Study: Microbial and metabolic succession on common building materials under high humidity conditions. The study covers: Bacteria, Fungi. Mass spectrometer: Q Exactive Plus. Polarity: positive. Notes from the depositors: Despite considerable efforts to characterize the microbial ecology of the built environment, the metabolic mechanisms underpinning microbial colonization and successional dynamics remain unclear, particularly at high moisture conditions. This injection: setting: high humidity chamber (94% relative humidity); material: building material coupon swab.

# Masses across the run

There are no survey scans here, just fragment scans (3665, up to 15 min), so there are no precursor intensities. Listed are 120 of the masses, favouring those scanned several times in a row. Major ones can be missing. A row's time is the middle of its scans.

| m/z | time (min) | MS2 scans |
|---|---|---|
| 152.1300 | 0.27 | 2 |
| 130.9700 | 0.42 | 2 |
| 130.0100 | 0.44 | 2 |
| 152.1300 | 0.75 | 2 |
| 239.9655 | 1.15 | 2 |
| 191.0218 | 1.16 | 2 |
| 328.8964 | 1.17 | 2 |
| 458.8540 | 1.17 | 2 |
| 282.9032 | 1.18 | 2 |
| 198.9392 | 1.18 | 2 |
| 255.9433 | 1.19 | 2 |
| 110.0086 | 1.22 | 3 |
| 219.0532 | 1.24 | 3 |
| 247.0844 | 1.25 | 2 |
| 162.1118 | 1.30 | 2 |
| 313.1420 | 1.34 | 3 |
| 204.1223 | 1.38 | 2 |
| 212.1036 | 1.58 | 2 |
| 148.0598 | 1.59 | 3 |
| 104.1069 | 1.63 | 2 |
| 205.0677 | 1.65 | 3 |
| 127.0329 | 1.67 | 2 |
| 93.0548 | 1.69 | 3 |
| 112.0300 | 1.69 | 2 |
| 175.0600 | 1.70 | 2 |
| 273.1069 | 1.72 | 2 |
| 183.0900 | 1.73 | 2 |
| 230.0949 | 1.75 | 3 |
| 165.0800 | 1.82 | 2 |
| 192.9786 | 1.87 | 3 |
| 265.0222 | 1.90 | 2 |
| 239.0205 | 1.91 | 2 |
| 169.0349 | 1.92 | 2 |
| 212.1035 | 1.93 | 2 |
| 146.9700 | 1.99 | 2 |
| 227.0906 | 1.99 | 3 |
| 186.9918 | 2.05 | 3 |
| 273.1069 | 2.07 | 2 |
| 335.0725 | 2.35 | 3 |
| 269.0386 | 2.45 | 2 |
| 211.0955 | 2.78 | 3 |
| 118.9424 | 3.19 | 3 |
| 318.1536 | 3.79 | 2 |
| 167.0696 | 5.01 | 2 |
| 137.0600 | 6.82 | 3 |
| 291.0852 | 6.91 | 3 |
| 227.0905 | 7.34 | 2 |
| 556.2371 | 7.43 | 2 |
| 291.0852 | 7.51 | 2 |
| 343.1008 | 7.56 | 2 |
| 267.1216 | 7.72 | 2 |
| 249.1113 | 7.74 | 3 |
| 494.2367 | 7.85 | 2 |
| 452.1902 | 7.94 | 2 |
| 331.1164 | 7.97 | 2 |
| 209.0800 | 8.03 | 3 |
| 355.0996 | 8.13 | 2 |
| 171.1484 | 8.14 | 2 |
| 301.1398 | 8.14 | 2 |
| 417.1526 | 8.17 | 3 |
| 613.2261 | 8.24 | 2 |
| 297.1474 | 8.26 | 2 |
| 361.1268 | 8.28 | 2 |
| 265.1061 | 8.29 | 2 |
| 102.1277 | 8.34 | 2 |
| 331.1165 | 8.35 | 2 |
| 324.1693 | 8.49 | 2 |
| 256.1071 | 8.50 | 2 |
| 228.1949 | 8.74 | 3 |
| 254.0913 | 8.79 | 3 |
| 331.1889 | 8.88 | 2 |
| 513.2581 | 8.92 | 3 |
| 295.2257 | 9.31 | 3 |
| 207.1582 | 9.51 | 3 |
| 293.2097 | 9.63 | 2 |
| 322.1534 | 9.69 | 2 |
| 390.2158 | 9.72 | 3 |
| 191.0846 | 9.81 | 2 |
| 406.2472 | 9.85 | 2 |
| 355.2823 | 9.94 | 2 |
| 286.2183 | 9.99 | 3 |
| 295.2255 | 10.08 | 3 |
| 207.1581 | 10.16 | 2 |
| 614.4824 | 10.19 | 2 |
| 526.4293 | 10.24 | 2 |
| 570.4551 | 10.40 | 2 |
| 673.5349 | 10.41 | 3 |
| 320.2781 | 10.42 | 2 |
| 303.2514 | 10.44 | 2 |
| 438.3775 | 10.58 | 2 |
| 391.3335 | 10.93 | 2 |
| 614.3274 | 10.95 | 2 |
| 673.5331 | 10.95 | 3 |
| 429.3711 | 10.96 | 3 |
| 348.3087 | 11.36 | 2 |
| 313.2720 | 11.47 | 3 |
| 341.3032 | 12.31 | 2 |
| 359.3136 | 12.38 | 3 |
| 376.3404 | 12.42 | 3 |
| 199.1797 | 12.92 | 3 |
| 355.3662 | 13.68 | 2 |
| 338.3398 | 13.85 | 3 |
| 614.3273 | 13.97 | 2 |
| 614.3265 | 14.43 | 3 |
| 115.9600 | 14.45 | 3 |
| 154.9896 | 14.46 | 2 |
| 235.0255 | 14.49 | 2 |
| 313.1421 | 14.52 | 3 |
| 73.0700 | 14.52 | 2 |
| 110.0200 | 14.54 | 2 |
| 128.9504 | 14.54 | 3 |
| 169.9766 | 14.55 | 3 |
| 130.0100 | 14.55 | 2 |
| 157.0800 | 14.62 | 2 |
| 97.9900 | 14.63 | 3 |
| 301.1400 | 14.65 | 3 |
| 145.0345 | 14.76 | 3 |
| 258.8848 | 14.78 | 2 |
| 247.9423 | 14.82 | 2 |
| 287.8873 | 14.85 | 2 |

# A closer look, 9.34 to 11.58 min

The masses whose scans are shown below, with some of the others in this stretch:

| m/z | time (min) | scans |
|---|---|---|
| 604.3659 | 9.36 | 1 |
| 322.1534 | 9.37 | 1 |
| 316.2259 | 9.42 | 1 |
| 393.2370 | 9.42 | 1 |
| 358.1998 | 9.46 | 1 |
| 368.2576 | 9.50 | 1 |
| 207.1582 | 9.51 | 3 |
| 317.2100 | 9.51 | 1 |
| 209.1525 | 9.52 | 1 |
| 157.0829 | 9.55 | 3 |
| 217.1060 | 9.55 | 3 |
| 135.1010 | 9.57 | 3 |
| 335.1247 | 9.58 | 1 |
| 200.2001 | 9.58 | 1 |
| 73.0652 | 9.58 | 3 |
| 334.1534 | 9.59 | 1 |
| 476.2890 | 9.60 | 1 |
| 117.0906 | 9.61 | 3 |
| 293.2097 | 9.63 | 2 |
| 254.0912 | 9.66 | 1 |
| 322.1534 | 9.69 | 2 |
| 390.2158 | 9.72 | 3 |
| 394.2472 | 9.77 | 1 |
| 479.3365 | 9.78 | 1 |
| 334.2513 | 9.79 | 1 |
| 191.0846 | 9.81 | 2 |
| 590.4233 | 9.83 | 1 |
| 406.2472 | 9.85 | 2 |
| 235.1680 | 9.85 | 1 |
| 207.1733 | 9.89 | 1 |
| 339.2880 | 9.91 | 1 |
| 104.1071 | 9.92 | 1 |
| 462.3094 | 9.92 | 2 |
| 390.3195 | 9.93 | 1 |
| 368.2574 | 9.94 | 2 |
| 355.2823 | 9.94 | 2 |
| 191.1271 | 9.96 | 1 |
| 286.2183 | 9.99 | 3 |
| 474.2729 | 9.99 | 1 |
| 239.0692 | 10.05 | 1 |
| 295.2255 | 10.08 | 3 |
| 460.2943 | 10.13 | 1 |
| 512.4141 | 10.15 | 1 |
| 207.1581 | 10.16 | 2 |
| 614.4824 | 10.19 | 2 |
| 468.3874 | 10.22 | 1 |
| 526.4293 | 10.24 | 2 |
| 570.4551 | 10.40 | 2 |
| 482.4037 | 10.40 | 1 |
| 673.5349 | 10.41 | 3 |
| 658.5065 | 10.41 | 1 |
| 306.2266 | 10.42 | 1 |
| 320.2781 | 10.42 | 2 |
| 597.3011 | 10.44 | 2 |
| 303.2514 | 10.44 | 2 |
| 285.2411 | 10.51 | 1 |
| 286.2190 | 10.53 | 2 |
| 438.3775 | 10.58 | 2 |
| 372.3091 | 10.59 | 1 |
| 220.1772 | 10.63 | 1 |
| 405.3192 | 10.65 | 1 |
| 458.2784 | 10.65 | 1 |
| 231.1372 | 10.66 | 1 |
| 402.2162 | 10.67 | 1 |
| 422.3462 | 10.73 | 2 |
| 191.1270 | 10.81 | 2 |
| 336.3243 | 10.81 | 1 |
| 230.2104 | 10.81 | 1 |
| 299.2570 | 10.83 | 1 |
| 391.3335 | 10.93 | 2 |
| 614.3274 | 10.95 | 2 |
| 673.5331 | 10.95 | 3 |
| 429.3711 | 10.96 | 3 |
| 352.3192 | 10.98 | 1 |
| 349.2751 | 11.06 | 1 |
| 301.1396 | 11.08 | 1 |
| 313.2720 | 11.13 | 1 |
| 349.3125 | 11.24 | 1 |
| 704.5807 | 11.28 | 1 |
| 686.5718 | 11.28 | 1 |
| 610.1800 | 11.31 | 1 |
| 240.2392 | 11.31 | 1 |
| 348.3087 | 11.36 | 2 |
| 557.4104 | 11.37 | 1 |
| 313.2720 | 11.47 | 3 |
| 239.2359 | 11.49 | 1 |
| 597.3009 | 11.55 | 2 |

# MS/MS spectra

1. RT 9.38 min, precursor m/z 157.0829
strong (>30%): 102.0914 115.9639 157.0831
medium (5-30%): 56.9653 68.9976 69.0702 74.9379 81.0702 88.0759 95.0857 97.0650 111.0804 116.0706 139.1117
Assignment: Ion formula probably C6H14NaO3+. This ion alone may not settle the call. Much of the strong signal is not assigned to this ion.

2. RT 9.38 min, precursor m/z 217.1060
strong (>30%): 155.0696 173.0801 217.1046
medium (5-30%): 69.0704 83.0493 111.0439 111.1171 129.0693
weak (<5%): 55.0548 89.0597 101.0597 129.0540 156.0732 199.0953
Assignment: Candidate ion formulas, none certain: C10H17O5+ 0.81. Top candidate: [M+H]+ of C10H16O5. Under C10H17O5+: fragment formulas: 199.0953 C10H15O4+, 173.0801 C8H13O4+, 155.0696 C8H11O3+, 129.0540 C6H9O3+, 111.1171 C8H15+, 111.0439 C6H7O2+, 101.0597 C5H9O2+, 89.0597 C4H9O2+, 83.0493 C5H7O+, 69.0704 C5H9+, 55.0548 C4H7+. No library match.

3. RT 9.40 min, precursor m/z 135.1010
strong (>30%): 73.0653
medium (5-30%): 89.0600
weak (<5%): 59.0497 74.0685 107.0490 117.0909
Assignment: Likely 2-(2-Ethoxyethoxy)ethanol, CCOCCOCCO (C6H14O3, [M+H]+). (p = 0.80). Class: Organooxygen compounds.
Peaks:
- 73.0653: C4H9O+ from *CCOCC
- 89.0600: C4H9O2+ (C2H6O lost)
Ranked candidates for C6H14O3 [M+H]+:
- 2-(2-Ethoxyethoxy)ethanol, CCOCCOCCO: 0.80
- not listed: 0.20

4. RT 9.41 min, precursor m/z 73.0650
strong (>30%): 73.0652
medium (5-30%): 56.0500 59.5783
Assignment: Composition C4H9O+; not identified further. A better scan would help confirm this.

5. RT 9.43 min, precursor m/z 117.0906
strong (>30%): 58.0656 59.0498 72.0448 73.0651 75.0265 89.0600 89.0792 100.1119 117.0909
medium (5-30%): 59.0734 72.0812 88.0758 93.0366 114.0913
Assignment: Ion formula probably C6H13O2+. Much of the strong signal is not assigned to this ion.

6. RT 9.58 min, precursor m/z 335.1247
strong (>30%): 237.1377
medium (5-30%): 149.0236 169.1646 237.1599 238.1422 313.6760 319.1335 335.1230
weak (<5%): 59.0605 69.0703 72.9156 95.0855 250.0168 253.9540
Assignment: Composition C19H20NaO4+; not identified further. This ion alone may not settle the call. Much of the strong signal is not assigned to this ion.

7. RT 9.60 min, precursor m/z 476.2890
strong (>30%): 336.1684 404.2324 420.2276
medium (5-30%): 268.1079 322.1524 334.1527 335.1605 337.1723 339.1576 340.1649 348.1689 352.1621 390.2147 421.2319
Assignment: Ion C29H38N3O3+, likely [M+H]+ of C29H37N3O3; structure open. (p = 0.98).
Peaks:
- 268.1079: C15H14N3O2+
- 322.1524: C19H20N3O2+
- 334.1527: C20H20N3O2+
- 335.1605: C20H21N3O2+•
- 336.1684: C20H22N3O2+
- 339.1576: C19H21N3O3+•
- 340.1649: C19H22N3O3+
- 348.1689: C21H22N3O2+
- 390.2147: C24H28N3O2+ (C5H10O lost)
- 404.2324: C25H30N3O2+ (C4H8O lost)
- 420.2276: C25H30N3O3+ (C4H8 lost)

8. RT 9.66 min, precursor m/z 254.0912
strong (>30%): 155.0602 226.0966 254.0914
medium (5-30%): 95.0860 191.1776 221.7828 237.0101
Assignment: Ion formula probably C14H12N3O2+. (p = 0.72).
Peaks:
- 155.0602: C10H7N2+ (C4H5NO2 lost)
- 226.0966: C13H12N3O+ (CO lost)
- 254.0914: C14H12N3O2+ precursor
Ranked candidates for C14H11N3O2 [M+H]+:
- COc1ccc2c(C=O)nc(-c3ccccn3)n2c1: 0.12
- Nc1c(-c2ccc(O)cc2)ccn2ncc(C=O)c12: 0.03
- not listed: 0.85

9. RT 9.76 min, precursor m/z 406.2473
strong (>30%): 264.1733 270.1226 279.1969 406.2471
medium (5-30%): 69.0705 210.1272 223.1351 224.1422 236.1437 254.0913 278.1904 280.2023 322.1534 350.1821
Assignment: Ion C25H32N3O2+, likely [M+H]+ of C25H31N3O2; structure open. (p = 0.99).
Peaks:
- 69.0705: C5H9+
- 210.1272: C15H16N+
- 224.1422: C16H18N+
- 236.1437: C17H18N+
- 254.0913: C14H12N3O2+
- 264.1733: C19H22N+
- 270.1226: C15H16N3O2+
- 278.1904: C20H24N+
- 279.1969: C20H25N+•
- 322.1534: C19H20N3O2+ (C6H12 lost)
- 406.2471: C25H32N3O2+ precursor

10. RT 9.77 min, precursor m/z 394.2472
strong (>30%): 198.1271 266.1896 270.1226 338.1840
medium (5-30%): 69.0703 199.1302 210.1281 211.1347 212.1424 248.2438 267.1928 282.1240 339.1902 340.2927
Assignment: Ion C24H32N3O2+, likely [M+H]+ of C24H31N3O2; structure open. (p = 0.98).
Peaks:
- 69.0703: C5H9+
- 198.1271: C14H16N+
- 210.1281: C15H16N+
- 212.1424: C15H18N+
- 266.1896: C19H24N+
- 270.1226: C15H16N3O2+
- 282.1240: C16H16N3O2+
- 338.1840: C20H24N3O2+ (C4H8 lost)
Ranked candidates for C24H31N3O2 [M+H]+:
- tardioxopiperazine A, C=CC(C)(C)c1[nH]c2ccc(CC=C(C)C)cc2c1CC1N=C(O)C(C)N=C1O: 0.24
- C=CC(C)(C)c1[nH]c2c(CC=C(C)C)cccc2c1CC1NC(=O)C(C)NC1=O: 0.20
- CC(C)=CCC12CC3C(=O)NC(C)C(=O)N3C1(CC=C(C)C)Nc1ccccc12: 0.05
- CC(C)=CCN1c2ccccc2C2(CC=C(C)C)CC3C(=O)NC(C)C(=O)N3C12: 0.04
- not listed: 0.47

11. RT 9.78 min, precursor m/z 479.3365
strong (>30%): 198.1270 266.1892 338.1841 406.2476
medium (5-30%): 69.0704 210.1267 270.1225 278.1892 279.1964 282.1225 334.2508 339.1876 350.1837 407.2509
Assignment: Ion C29H43N4O2+, likely [M+NH4]+ of C29H39N3O2; structure open. (p = 0.94).
Peaks:
- 69.0704: C5H9+
- 198.1270: C14H16N+
- 210.1267: C15H16N+
- 266.1892: C19H24N+
- 270.1225: C15H16N3O2+
- 278.1892: C20H24N+
- 279.1964: C20H25N+•
- 282.1225: C16H16N3O2+
- 334.2508: C24H32N+
- 338.1841: C20H24N3O2+
- 350.1837: C21H24N3O2+
- 406.2476: C25H32N3O2+ (C4H11N lost)
Ranked candidates for C29H39N3O2 [M+NH4]+:
- echinulin, C=CC(C)(C)c1[nH]c2c(CC=C(C)C)cc(CC=C(C)C)cc2c1CC1N=C(O)C(C)N=C1O: 0.16
- not listed: 0.84

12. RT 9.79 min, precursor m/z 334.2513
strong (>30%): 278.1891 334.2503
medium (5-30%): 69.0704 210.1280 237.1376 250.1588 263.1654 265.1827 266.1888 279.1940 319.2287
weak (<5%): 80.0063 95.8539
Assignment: Composition C24H32N+; not identified further. (p = 0.98).
Peaks:
- 69.0704: C5H9+
- 210.1280: C15H16N+
- 250.1588: C18H20N+ (C6H12 lost)
- 265.1827: C19H23N+•
- 278.1891: C20H24N+ (C4H8 lost)
- 334.2503: C24H32N+ precursor

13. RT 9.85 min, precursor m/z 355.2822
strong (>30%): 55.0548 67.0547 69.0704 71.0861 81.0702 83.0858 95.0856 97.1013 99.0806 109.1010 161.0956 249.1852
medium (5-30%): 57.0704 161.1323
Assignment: Composition C21H39O4+; not identified further. (p = 1.00).
Peaks:
- 55.0548: C4H7+
- 57.0704: C4H9+
- 67.0547: C5H7+
- 69.0704: C5H9+
- 71.0861: C5H11+
- 81.0702: C6H9+
- 83.0858: C6H11+
- 95.0856: C7H11+
- 97.1013: C7H13+
- 99.0806: C6H11O+
- 109.1010: C8H13+
- 161.0956: C11H13O+
- 161.1323: C12H17+

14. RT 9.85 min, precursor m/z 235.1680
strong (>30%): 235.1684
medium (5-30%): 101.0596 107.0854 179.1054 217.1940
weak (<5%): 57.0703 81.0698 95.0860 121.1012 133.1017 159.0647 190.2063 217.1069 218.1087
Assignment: Ion C15H23O2+, likely [M+H]+ of C15H22O2; structure open. (p = 0.94).
Peaks:
- 57.0703: C4H9+
- 81.0698: C6H9+
- 95.0860: C7H11+
- 101.0596: C5H9O2+
- 107.0854: C8H11+
- 121.1012: C9H13+
- 133.1017: C10H13+
- 179.1054: C11H15O2+ (C4H8 lost)
- 235.1684: C15H23O2+ precursor
Ranked candidates for C15H22O2 [M+H]+:
- 3,5-Ditert-butyl-4-hydroxybenzaldehyde, CC(C)(C)c1cc(C=O)cc(C(C)(C)C)c1O: 0.30
- 3,5-Di-tert-butylsalicylaldehyde, CC(C)(C)c1cc(C=O)c(O)c(C(C)(C)C)c1: 0.07
- not listed: 0.63

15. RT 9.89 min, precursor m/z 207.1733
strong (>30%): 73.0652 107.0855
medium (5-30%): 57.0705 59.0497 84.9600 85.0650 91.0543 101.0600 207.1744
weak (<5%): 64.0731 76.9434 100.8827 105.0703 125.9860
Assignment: Composition C14H23O+; not identified further. (p = 1.00).
Peaks:
- 57.0705: C4H9+
- 59.0497: C3H7O+
- 73.0652: C4H9O+
- 85.0650: C5H9O+
- 91.0543: C7H7+
- 105.0703: C8H9+
- 107.0855: C8H11+
- 207.1744: C14H23O+ precursor

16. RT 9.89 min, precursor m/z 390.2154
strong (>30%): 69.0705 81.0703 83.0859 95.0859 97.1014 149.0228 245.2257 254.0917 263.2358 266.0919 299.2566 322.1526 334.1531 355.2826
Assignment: Ion C24H28N3O2+, likely [M+H]+ of C24H27N3O2; structure open. (p = 0.99).
Peaks:
- 69.0705: C5H9+
- 81.0703: C6H9+
- 83.0859: C6H11+
- 95.0859: C7H11+
- 97.1014: C7H13+
- 254.0917: C14H12N3O2+
- 266.0919: C15H12N3O2+
- 322.1526: C19H20N3O2+ (C5H8 lost)
- 334.1531: C20H20N3O2+ (C4H8 lost)

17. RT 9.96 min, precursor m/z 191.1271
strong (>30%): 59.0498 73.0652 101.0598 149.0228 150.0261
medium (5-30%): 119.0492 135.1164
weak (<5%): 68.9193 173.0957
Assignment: Ion C9H19O4+, likely [M+H]+ of C9H18O4; structure open.

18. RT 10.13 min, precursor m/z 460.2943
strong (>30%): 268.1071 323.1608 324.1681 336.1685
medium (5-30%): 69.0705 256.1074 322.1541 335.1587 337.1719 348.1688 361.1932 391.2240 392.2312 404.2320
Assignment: Tentatively Dehydroechinulin, C=CC(C)(C)c1[nH]c2c(CC=C(C)C)cc(CC=C(C)C)cc2c1C=C1NC(=O)C(C)NC1=O or a related isomer (C29H37N3O2, [M+H]+). (p = 0.50).
Peaks:
- 69.0705: C5H9+
- 256.1074: C14H14N3O2+
- 268.1071: C15H14N3O2+
- 322.1541: C19H20N3O2+
- 323.1608: C19H21N3O2+•
- 324.1681: C19H22N3O2+
- 336.1685: C20H22N3O2+
- 348.1688: C21H22N3O2+
- 391.2240: C24H29N3O2+•
- 392.2312: C24H30N3O2+ (C5H8 lost)
- 404.2320: C25H30N3O2+ (C4H8 lost)
Ranked candidates for C29H37N3O2 [M+H]+:
- Dehydroechinulin, C=CC(C)(C)c1[nH]c2c(CC=C(C)C)cc(CC=C(C)C)cc2c1C=C1NC(=O)C(C)NC1=O: 0.15
- Cristatin A, C=CC(C)(C)c1[nH]c2c(CC=C(C)C)c(CC=C(C)C)ccc2c1C=C1NC(=O)C(C)NC1=O: 0.09
- Dehydrovariecolorin L, C=CC(C)(C)c1[nH]c2ccc(CC=C(C)C)c(CC=C(C)C)c2c1C=C1NC(=O)C(C)NC1=O: 0.08
- not listed: 0.68

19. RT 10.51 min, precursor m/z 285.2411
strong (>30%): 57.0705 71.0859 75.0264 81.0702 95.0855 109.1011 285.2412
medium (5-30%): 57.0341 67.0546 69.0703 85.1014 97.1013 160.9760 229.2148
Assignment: Ion formula probably C17H33O3+. (p = 0.80).
Peaks:
- 57.0341: C3H5O+
- 57.0705: C4H9+
- 67.0546: C5H7+
- 69.0703: C5H9+
- 71.0859: C5H11+
- 81.0702: C6H9+
- 85.1014: C6H13+
- 95.0855: C7H11+
- 97.1013: C7H13+
- 109.1011: C8H13+
- 229.2148: C14H29O2+ (C3H4O lost)
- 285.2412: C17H33O3+ precursor

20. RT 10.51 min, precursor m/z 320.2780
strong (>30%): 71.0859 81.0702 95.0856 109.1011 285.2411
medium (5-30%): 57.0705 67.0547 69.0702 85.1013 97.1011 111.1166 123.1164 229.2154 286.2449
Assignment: Ion C17H38NO4+, likely [M+NH4]+ of C17H34O4; structure open. (p = 0.99).
Peaks:
- 57.0705: C4H9+
- 67.0547: C5H7+
- 69.0702: C5H9+
- 71.0859: C5H11+
- 81.0702: C6H9+
- 85.1013: C6H13+
- 95.0856: C7H11+
- 97.1011: C7H13+
- 109.1011: C8H13+
- 111.1166: C8H15+
- 123.1164: C9H15+
- 229.2154: C14H29O2+ (C3H9NO2 lost)
- 285.2411: C17H33O3+ (H2O + NH3 lost)

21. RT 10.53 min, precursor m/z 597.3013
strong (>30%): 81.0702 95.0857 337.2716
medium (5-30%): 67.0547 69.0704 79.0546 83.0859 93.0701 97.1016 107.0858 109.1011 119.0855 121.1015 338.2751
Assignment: Likely the lipid LPI 18:2 (C27H49O12P, [M+H]+). (p = 0.83).
Peaks:
- 67.0547: C5H7+
- 69.0704: C5H9+
- 79.0546: C6H7+
- 81.0702: C6H9+
- 83.0859: C6H11+
- 93.0701: C7H9+
- 95.0857: C7H11+
- 97.1016: C7H13+
- 107.0858: C8H11+
- 109.1011: C8H13+
- 119.0855: C9H11+
- 121.1015: C9H13+
- 337.2716: C21H37O3+

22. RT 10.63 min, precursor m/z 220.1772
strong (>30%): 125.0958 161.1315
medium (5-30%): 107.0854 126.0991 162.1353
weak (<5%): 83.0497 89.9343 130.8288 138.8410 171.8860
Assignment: Ion C15H23O+, likely [M+H]+ of C15H22O; structure open. The selected precursor is its M+1 isotope peak. (p = 0.78)

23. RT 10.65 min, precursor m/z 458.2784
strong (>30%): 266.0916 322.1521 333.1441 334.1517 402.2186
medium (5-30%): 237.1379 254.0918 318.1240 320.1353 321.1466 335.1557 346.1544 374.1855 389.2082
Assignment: Ion C29H36N3O2+, likely [M+H]+ of C29H35N3O2; structure open.

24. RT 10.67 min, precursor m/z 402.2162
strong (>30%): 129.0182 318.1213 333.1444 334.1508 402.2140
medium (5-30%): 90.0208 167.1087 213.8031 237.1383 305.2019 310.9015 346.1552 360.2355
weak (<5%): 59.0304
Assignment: Composition C25H28N3O2+; not identified further. A better scan would help confirm this.

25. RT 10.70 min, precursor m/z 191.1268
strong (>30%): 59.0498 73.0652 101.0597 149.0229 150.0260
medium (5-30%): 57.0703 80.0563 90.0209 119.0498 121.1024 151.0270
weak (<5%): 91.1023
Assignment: Ion C9H19O4+, likely [M+H]+ of C9H18O4; structure open. Much of the strong signal is not assigned to this ion.

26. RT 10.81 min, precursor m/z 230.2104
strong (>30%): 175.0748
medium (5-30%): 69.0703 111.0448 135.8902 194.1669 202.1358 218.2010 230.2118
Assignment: Ion formula probably C13H28NO2+. A better scan would help confirm this. Much of the strong signal is not assigned to this ion.

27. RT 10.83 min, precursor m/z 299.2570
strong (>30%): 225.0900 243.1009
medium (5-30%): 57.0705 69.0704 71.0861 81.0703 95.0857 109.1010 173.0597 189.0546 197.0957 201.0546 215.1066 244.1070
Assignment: Composition C18H35O3+; not identified further. Much of the strong signal is not assigned to this ion.

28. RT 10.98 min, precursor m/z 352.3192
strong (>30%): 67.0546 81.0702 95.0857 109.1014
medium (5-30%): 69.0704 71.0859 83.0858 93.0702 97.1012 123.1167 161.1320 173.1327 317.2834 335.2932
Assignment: Ion C22H42NO2+, likely [M+NH4]+ of C22H38O2; structure open. (p = 0.90).
Peaks:
- 67.0546: C5H7+
- 69.0704: C5H9+
- 71.0859: C5H11+
- 81.0702: C6H9+
- 83.0858: C6H11+
- 93.0702: C7H9+
- 95.0857: C7H11+
- 97.1012: C7H13+
- 109.1014: C8H13+
- 123.1167: C9H15+
- 161.1320: C12H17+
- 173.1327: C13H17+
- 317.2834: C22H37O+ (H2O + NH3 lost)
- 335.2932: C22H39O2+ (NH3 lost)

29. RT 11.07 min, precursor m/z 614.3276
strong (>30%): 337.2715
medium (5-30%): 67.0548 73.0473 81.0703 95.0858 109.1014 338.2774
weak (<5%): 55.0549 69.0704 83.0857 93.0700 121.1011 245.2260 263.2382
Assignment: Likely the lipid LPI 18:2 (C27H49O12P, [M+NH4]+). (p = 0.84).
Peaks:
- 67.0548: C5H7+
- 81.0703: C6H9+
- 95.0858: C7H11+
- 109.1014: C8H13+
- 337.2715: C21H37O3+

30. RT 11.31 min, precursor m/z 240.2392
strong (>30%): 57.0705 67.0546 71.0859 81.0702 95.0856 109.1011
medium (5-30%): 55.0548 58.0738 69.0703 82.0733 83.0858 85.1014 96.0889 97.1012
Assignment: Ion C16H31O+, likely [M+H-H2O]+ of C16H32O2; structure open. The selected precursor is its M+1 isotope peak. (p = 0.92)

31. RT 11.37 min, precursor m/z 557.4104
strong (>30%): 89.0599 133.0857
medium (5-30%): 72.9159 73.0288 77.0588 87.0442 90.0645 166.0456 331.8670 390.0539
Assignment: By mass alone: 89.0599 C4H9O2+, 87.0442 C4H7O2+, 77.0588 C3H9O2+, 73.0288 C3H5O2+. Formula: undetermined. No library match.

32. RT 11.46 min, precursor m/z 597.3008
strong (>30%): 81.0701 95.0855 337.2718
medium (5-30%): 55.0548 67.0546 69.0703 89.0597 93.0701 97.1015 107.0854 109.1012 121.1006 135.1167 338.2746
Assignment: Likely the lipid LPI 18:2 (C27H49O12P, [M+H]+). (p = 0.78).
Peaks:
- 55.0548: C4H7+
- 67.0546: C5H7+
- 69.0703: C5H9+
- 81.0701: C6H9+
- 89.0597: C4H9O2+
- 93.0701: C7H9+
- 95.0855: C7H11+
- 97.1015: C7H13+
- 107.0854: C8H11+
- 109.1012: C8H13+
- 121.1006: C9H13+
- 135.1167: C10H15+
- 337.2718: C21H37O3+

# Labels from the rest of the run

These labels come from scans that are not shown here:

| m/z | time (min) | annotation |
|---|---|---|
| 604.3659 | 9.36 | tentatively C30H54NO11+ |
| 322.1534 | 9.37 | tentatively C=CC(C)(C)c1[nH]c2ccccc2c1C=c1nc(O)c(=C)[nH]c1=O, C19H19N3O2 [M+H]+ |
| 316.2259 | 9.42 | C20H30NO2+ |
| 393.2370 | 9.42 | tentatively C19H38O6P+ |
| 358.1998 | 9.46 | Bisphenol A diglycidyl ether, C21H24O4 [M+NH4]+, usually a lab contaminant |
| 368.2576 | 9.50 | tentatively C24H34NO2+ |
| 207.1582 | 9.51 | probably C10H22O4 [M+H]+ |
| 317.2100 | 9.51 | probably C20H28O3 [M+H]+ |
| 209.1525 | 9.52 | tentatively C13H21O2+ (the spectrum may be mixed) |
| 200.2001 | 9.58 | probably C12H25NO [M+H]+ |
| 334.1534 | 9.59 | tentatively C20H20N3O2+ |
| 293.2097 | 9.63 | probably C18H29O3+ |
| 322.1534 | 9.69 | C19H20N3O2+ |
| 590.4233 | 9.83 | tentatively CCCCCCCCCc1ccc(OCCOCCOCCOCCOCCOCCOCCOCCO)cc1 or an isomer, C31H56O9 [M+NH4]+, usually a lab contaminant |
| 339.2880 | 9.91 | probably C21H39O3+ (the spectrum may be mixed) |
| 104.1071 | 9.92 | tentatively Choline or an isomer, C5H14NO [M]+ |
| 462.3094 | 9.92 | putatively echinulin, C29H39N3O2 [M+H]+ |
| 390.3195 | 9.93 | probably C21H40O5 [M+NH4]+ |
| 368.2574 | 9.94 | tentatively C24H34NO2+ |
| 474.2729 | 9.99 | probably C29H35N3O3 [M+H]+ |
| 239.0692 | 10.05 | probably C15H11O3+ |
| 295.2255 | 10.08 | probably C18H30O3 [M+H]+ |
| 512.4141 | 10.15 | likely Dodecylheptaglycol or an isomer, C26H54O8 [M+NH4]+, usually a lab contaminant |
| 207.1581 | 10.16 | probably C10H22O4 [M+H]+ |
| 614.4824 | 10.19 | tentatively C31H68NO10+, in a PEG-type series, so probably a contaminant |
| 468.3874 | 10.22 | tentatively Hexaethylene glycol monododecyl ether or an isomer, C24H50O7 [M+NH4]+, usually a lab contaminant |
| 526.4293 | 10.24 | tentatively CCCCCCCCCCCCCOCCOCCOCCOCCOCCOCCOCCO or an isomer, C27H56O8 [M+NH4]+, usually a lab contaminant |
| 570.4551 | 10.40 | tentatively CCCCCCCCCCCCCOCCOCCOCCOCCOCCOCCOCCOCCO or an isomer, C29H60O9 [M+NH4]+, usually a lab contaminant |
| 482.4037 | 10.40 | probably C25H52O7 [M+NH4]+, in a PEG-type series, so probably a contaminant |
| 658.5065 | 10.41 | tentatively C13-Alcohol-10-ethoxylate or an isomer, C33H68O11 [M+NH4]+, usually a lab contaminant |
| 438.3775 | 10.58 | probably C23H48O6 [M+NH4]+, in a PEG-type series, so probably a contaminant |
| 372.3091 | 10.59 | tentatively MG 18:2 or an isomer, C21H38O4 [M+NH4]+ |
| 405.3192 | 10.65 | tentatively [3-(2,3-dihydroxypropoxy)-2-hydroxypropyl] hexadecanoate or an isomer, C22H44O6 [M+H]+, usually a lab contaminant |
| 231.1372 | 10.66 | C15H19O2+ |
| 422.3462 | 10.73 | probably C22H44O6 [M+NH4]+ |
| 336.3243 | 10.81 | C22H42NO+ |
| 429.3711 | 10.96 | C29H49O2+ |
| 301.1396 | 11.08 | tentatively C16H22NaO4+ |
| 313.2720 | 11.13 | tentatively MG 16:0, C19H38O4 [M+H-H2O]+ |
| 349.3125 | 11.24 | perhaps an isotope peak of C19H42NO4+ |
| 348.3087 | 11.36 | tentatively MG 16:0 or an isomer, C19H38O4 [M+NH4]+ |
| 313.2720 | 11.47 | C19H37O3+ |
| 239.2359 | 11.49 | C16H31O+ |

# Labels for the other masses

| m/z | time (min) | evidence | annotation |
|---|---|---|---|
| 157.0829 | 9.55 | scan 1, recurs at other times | tentatively C6H14NaO3+ (the spectrum may be mixed) (perhaps background, or a peak's tail) |
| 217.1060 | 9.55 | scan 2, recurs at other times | unlabelled (perhaps background, or a peak's tail) |
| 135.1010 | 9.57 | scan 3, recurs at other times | likely 2-(2-Ethoxyethoxy)ethanol, C6H14O3 [M+H]+, usually a lab contaminant (perhaps background, or a peak's tail) |
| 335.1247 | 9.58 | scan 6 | probably C19H20NaO4+ (the spectrum may be mixed) |
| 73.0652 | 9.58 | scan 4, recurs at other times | probably C4H9O+ (perhaps background, or a peak's tail) |
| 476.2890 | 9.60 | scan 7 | probably C29H37N3O3 [M+H]+ |
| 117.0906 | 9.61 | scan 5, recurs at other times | tentatively C6H13O2+ (the spectrum may be mixed) (perhaps background, or a peak's tail) |
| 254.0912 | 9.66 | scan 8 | tentatively C14H12N3O2+ |
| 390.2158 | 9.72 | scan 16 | probably C24H27N3O2 [M+H]+ |
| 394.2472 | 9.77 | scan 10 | probably C24H31N3O2 [M+H]+ |
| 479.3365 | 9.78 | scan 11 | probably C29H39N3O2 [M+NH4]+ |
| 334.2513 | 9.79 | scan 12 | C24H32N+ |
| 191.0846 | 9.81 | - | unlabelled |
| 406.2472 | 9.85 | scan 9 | probably C25H31N3O2 [M+H]+ |
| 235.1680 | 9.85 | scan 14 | probably C15H22O2 [M+H]+ |
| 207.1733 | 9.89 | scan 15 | C14H23O+ |
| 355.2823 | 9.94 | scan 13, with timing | probably [M+H-H2O]+ of the molecule that gives 390.3195 (C21H40O5) |
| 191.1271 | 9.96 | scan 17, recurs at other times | probably C9H18O4 [M+H]+ (perhaps background, or a peak's tail) |
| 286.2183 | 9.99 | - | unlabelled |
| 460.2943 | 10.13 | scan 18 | tentatively Dehydroechinulin or an isomer, C29H37N3O2 [M+H]+ |
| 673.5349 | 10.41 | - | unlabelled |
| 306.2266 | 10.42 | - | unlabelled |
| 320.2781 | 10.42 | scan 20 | probably C17H34O4 [M+NH4]+ |
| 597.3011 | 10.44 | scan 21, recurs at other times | likely LPI 18:2, C27H49O12P [M+H]+ (perhaps background, or a peak's tail) |
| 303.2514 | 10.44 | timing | probably [M+H]+ of the molecule that gives 320.2781 (C17H34O4) |
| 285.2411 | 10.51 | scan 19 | tentatively C17H33O3+ |
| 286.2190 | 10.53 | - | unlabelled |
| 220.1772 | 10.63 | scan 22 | perhaps an isotope peak of C15H23O+ |
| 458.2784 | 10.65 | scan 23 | probably C29H35N3O2 [M+H]+ |
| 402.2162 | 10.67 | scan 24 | probably C25H28N3O2+ |
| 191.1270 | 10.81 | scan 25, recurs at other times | probably C9H18O4 [M+H]+ (the spectrum may be mixed) (perhaps background, or a peak's tail) |
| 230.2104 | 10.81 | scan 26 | tentatively C13H28NO2+ (the spectrum may be mixed) |
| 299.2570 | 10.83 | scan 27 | probably C18H35O3+ (the spectrum may be mixed) |
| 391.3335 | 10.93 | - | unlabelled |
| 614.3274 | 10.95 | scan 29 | likely LPI 18:2, C27H49O12P [M+NH4]+ |
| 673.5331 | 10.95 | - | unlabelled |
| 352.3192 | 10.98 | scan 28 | probably C22H38O2 [M+NH4]+ |
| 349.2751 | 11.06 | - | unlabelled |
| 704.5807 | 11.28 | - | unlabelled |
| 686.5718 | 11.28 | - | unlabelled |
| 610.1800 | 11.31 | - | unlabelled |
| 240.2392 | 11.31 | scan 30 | perhaps an isotope peak of C16H31O+ |
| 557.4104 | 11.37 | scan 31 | unlabelled |
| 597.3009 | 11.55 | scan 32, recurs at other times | likely LPI 18:2, C27H49O12P [M+H]+ (perhaps background, or a peak's tail) |

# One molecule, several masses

- At 9.93 min, 2 masses probably come from one molecule, C21H40O5: 390.3195 [M+NH4]+ and 355.2823 [M+H-H2O]+.
- At 10.42 min, 2 masses probably come from one molecule, C17H34O4: 320.2781 [M+NH4]+ and 303.2514 [M+H]+.